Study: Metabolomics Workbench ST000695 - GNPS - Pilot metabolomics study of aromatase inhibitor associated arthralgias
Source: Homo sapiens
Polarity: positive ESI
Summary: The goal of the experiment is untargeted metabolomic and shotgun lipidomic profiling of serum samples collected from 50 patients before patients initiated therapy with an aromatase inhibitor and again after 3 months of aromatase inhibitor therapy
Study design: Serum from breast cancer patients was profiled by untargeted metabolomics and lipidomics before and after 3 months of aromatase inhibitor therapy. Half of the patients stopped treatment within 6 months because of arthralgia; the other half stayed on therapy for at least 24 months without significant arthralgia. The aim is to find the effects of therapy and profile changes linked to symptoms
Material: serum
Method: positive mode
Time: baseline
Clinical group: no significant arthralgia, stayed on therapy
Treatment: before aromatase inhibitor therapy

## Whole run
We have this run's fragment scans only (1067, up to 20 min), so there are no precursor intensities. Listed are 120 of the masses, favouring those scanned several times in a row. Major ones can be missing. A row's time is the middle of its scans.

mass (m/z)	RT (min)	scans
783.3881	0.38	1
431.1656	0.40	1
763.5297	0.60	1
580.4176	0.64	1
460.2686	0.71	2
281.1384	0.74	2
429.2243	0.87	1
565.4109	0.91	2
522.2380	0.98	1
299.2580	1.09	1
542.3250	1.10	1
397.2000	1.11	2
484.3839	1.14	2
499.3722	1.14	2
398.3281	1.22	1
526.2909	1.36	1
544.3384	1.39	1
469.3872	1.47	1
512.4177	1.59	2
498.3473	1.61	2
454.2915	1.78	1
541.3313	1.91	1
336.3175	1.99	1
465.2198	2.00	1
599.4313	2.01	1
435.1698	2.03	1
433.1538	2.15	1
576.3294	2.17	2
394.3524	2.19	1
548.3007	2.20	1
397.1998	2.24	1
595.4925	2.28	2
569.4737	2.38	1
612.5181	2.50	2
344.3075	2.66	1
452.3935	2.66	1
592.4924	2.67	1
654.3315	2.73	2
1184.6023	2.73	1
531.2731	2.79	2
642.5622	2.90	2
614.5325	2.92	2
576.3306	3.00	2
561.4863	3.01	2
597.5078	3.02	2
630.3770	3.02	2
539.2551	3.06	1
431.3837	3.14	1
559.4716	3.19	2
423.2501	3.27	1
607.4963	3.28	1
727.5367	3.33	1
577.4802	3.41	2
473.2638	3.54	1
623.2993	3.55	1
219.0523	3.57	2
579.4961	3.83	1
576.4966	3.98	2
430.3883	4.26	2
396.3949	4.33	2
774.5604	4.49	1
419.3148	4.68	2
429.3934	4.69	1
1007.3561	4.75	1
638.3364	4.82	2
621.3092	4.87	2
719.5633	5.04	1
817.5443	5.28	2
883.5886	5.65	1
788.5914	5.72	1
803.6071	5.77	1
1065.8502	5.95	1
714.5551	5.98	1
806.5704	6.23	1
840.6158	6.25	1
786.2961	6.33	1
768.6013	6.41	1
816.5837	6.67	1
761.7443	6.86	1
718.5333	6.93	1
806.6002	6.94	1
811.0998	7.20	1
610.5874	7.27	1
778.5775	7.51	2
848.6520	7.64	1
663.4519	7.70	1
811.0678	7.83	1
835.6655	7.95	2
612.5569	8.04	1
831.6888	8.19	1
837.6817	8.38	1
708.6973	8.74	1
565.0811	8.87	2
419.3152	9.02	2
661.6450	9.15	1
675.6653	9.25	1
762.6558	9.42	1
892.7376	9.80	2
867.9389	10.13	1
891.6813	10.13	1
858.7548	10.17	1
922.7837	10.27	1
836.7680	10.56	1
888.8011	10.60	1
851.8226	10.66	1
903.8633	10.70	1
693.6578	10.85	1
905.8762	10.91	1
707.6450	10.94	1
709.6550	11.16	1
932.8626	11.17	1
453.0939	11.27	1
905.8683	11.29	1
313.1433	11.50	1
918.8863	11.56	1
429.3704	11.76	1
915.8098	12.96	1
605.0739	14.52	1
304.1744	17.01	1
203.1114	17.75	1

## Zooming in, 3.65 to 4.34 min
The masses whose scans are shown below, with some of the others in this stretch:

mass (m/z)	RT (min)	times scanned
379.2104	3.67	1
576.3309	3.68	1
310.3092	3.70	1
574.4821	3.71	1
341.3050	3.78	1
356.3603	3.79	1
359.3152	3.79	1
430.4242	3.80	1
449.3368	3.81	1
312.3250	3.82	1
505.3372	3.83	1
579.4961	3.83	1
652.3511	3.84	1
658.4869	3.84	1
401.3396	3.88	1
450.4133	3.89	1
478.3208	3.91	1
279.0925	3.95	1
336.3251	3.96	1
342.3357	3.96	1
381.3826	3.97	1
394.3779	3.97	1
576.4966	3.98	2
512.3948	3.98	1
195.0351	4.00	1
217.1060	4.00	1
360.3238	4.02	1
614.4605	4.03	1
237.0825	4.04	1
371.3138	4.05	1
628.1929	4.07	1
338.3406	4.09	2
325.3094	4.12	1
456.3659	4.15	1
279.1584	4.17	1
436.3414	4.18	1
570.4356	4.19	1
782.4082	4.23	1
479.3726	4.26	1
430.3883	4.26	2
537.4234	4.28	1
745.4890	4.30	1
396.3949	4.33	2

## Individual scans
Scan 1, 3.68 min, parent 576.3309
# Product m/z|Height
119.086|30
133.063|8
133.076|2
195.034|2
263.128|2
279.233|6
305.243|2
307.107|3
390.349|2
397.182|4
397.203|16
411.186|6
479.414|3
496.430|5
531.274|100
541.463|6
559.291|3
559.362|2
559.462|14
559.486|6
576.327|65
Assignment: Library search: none. No confident formula. Losses from the precursor: C2H7N to 531.274. Small ions: 119.086 C9H11+.

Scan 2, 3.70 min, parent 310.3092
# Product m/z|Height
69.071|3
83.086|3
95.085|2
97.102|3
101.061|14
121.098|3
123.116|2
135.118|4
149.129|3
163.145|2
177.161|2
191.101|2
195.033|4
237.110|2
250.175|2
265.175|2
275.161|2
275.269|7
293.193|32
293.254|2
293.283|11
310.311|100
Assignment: Ion formula C20H40NO+; adduct and structure open. A better scan would help confirm this.

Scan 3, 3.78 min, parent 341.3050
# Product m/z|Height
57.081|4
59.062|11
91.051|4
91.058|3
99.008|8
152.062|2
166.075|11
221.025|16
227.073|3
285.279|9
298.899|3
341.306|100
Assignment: Best ion formula, uncertain: C21H41O3+. A better scan would help confirm this.

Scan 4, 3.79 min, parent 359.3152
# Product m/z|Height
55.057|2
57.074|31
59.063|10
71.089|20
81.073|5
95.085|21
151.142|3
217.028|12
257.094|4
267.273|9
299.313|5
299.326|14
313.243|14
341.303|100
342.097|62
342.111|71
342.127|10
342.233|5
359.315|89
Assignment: Ion formula C21H43O4+; adduct and structure open.

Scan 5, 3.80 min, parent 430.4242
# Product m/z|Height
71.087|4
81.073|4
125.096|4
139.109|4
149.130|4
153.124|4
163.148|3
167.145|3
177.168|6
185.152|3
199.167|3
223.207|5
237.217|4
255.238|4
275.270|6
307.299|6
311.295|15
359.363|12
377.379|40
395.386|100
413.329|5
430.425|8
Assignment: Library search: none. Candidate ion formulas, none certain: C26H56NO3+ 0.40. Losses from the precursor: H2O + NH3 to 395.386.

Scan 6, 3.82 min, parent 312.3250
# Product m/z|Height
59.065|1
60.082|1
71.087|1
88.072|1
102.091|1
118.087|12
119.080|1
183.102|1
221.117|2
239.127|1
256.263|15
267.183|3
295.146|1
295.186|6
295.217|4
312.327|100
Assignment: Best ion formula, uncertain: C20H42NO+. This spectrum alone may not be enough to confirm it.

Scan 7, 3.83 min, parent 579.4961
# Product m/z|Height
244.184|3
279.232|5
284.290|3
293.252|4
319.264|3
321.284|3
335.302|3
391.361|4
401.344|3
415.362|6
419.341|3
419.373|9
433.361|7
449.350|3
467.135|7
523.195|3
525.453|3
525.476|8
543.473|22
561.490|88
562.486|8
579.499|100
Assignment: Ion formula C36H67O5+; adduct and structure open.
Fragment ions: m/z 579.499 precursor | m/z 561.490 C36H65O4+ (H2O lost) | m/z 419.373 C24H51O5+ | m/z 279.232 C18H31O2+

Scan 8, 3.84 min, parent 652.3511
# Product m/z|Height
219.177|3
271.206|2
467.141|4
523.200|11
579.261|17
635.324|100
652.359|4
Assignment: Best ion formula, uncertain: C34H56NO7P2+.
Fragment ions: m/z 652.359 precursor | m/z 635.324 C34H53O7P2+ (NH3 lost) | m/z 579.261 C30H45O7P2+ (C4H11N lost) | m/z 523.200 C26H37O7P2+ | m/z 467.141 C22H29O7P2+

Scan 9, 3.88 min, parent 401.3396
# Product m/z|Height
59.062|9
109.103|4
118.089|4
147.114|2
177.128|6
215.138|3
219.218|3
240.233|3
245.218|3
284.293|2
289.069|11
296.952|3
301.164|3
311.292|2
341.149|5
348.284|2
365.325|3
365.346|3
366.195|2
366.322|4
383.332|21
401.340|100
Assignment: Best ion formula, uncertain: C27H45O2+.

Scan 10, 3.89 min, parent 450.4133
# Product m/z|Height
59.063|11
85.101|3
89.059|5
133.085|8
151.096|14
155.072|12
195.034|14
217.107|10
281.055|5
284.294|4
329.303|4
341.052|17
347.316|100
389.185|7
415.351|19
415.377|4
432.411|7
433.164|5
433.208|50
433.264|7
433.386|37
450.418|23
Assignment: Ion C25H56NO5+, likely [M+NH4]+ of C25H52O5; structure open.
Fragment ions: m/z 450.418 precursor | m/z 433.386 C25H53O5+ (NH3 lost) | m/z 347.316 C20H43O4+ | m/z 151.096 C6H15O4+

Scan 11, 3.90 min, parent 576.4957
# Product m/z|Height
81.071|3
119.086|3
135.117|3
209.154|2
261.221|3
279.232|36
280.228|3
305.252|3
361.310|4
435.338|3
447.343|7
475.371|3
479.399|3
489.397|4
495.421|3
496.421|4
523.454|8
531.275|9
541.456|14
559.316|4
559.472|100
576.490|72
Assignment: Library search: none. Candidate ion formulas, none certain: C36H66NO4+ 0.68; C34H67NNaO4+ 0.09. Top candidate: [M+NH4]+ of C36H62O4. If C36H66NO4+: peaks explained: 559.472 C36H63O4+, 523.454 C36H59O2+, 489.397 C31H53O4+, 279.232 C18H31O2+. Losses from the precursor: NH3 to 559.472.

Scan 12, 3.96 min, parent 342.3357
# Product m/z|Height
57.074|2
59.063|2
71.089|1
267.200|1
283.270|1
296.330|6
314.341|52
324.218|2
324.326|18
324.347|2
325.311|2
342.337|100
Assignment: Ion C21H44NO2+, likely [M+H]+ of C21H43NO2; structure open.
Fragment ions: m/z 342.337 precursor | m/z 325.311 C21H41O2+ (NH3 lost) | m/z 324.326 C21H42NO+ (H2O lost) | m/z 314.341 C20H44NO+ (CO lost) | m/z 296.330 C20H42N+ (CH2O2 lost)

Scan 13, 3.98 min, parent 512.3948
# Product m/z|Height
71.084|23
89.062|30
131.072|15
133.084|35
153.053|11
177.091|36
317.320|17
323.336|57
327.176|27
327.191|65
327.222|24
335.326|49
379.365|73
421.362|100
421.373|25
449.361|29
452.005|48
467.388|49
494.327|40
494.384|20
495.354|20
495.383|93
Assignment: Ion formula C29H54NO6+; adduct and structure open. A better scan would help confirm this.

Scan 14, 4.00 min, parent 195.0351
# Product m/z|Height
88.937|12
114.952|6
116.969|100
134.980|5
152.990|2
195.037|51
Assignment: Likely inorganic or metal-containing ion.

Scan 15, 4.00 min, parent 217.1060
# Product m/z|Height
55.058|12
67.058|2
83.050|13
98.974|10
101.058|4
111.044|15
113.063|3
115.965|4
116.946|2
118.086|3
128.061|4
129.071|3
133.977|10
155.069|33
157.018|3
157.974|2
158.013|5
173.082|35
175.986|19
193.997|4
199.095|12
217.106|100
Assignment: Likely Lactone G (AA-DEG), O=C1CCCCC(=O)OCCOCCO1 or a close isomer (C10H16O5, [M+H]+).

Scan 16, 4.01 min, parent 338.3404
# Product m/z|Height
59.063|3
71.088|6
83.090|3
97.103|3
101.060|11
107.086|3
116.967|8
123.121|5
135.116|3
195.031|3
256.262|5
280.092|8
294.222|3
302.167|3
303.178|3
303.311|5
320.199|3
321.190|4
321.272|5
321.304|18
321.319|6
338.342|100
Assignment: Best ion formula, uncertain: C22H44NO+.

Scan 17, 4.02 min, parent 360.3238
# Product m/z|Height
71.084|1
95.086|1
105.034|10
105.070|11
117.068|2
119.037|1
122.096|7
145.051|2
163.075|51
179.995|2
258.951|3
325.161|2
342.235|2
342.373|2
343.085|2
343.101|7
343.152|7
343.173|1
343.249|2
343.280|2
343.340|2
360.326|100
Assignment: Ion formula C24H42NO+; adduct and structure open.

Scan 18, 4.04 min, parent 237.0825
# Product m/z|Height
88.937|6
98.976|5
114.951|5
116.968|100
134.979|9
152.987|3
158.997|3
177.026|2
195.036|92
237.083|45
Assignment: Likely inorganic or metal-containing ion.

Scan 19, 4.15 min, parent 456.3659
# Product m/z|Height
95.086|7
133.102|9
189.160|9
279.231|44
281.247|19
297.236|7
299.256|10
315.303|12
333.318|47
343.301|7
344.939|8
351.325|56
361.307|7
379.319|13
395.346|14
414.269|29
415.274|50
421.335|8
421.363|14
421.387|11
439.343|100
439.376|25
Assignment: Ion C26H50NO5+, likely [M+NH4]+ of C26H46O5; structure open.
Fragment ions: m/z 439.343 C26H47O5+ (NH3 lost) | m/z 421.335 C26H45O4+ (H2O + NH3 lost) | m/z 379.319 C24H43O3+ (C2H7NO2 lost) | m/z 351.325 C23H43O2+ | m/z 343.301 C24H39O+ | m/z 333.318 C23H41O+ | m/z 315.303 C23H39+ | m/z 281.247 C18H33O2+ | m/z 279.231 C18H31O2+ | m/z 133.102 C10H13+ | m/z 95.086 C7H11+
Possible structures for C26H46O5 [M+NH4]+ (probability): CCCCCCCCCCCCCCCCCC=C1CC(CO)(COC(C)=O)OC1=O (23%) | other (77%)

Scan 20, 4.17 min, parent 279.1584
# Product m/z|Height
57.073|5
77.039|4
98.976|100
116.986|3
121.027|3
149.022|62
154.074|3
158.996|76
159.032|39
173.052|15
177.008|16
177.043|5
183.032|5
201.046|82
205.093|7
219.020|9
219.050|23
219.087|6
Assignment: Best ion formula, uncertain: C16H23O4+. Possibly formed in the source. Some main peaks are unassigned, so the spectrum may be mixed.

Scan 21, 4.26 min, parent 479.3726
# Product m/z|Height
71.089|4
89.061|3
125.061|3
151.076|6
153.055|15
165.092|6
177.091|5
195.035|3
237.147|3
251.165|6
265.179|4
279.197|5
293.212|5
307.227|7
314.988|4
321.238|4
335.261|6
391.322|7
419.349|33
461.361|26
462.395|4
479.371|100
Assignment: Ion C29H51O5+, likely [M+H]+ of C29H50O5; structure open.
Fragment ions: m/z 479.371 precursor | m/z 461.361 C29H49O4+ (H2O lost) | m/z 419.349 C27H47O3+ (C2H4O2 lost) | m/z 391.322 C25H43O3+ (C4H8O2 lost) | m/z 335.261 C21H35O3+ | m/z 307.227 C19H31O3+ | m/z 293.212 C18H29O3+ | m/z 279.197 C17H27O3+ | m/z 265.179 C16H25O3+ | m/z 251.165 C15H23O3+ | m/z 177.091 C11H13O2+ | m/z 165.092 C10H13O2+ | m/z 153.055 C8H9O3+ | m/z 151.076 C9H11O2+

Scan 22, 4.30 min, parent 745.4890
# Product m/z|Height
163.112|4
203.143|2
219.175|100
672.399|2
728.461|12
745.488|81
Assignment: [M+NH4]+ of C44H61N3O6; best candidate, uncertain: CC(C)(C)c1cc(Cn2c(=O)n(Cc3cc(C(C)(C)C)c(O)c(C(C)(C)C)c3)c(=O)n(Cc3cc(C(C)(C)C)c(O)c(C(C)(C)C)c3)c2=O)ccc1O. Class: Benzene and substituted derivatives.
Fragment ions: m/z 745.488 precursor | m/z 728.461 C44H62N3O6+ (NH3 lost) | m/z 219.175 C15H23O+
Possible structures for C44H61N3O6 [M+NH4]+ (probability): CC(C)(C)c1cc(Cn2c(=O)n(Cc3cc(C(C)(C)C)c(O)c(C(C)(C)C)c3)c(=O)n(Cc3cc(C(C)(C)C)c(O)c(C(C)(C)C)c3)c2=O)ccc1O (67%) | other (33%)

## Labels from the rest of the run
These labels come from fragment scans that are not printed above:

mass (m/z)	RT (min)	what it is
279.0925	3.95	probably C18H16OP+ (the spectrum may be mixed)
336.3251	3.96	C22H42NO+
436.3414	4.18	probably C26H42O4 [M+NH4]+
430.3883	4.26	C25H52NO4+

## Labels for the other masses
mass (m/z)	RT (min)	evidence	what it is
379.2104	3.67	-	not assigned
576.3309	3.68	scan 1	not assigned
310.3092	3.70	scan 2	probably C20H40NO+
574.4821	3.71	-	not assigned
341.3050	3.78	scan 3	tentatively C21H41O3+
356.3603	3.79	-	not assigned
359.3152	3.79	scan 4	probably C21H43O4+
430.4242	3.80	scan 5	not assigned
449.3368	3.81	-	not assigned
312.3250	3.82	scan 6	tentatively C20H42NO+
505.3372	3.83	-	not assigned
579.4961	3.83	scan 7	C36H67O5+
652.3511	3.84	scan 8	tentatively C34H56NO7P2+
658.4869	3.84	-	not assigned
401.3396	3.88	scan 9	tentatively C27H45O2+
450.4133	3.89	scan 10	probably C25H52O5 [M+NH4]+
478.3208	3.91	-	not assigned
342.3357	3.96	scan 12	probably C21H43NO2 [M+H]+
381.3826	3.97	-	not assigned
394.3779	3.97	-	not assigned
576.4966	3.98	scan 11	not assigned
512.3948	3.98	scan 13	probably C29H54NO6+
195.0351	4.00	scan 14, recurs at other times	probably an inorganic or metal-containing ion (perhaps background, or a peak's tail)
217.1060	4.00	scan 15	likely Lactone G (AA-DEG) or an isomer, C10H16O5 [M+H]+, usually a lab contaminant
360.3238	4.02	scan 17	probably C24H42NO+
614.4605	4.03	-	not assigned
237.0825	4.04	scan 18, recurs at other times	probably an inorganic or metal-containing ion (perhaps background, or a peak's tail)
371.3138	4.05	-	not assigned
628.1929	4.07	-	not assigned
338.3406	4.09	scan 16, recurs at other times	tentatively C22H44NO+ (perhaps background, or a peak's tail)
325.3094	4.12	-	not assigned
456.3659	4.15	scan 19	probably C26H46O5 [M+NH4]+
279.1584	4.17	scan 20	tentatively C16H23O4+ (the spectrum may be mixed)
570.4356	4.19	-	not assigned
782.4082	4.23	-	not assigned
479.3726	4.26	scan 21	probably C29H50O5 [M+H]+
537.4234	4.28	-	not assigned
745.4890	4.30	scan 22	tentatively CC(C)(C)c1cc(Cn2c(=O)n(Cc3cc(C(C)(C)C)c(O)c(C(C)(C)C)c3)c(=O)n(Cc3cc(C(C)(C)C)c(O)c(C(C)(C)C)c3)c2=O)ccc1O, C44H61N3O6 [M+NH4]+, usually a lab contaminant
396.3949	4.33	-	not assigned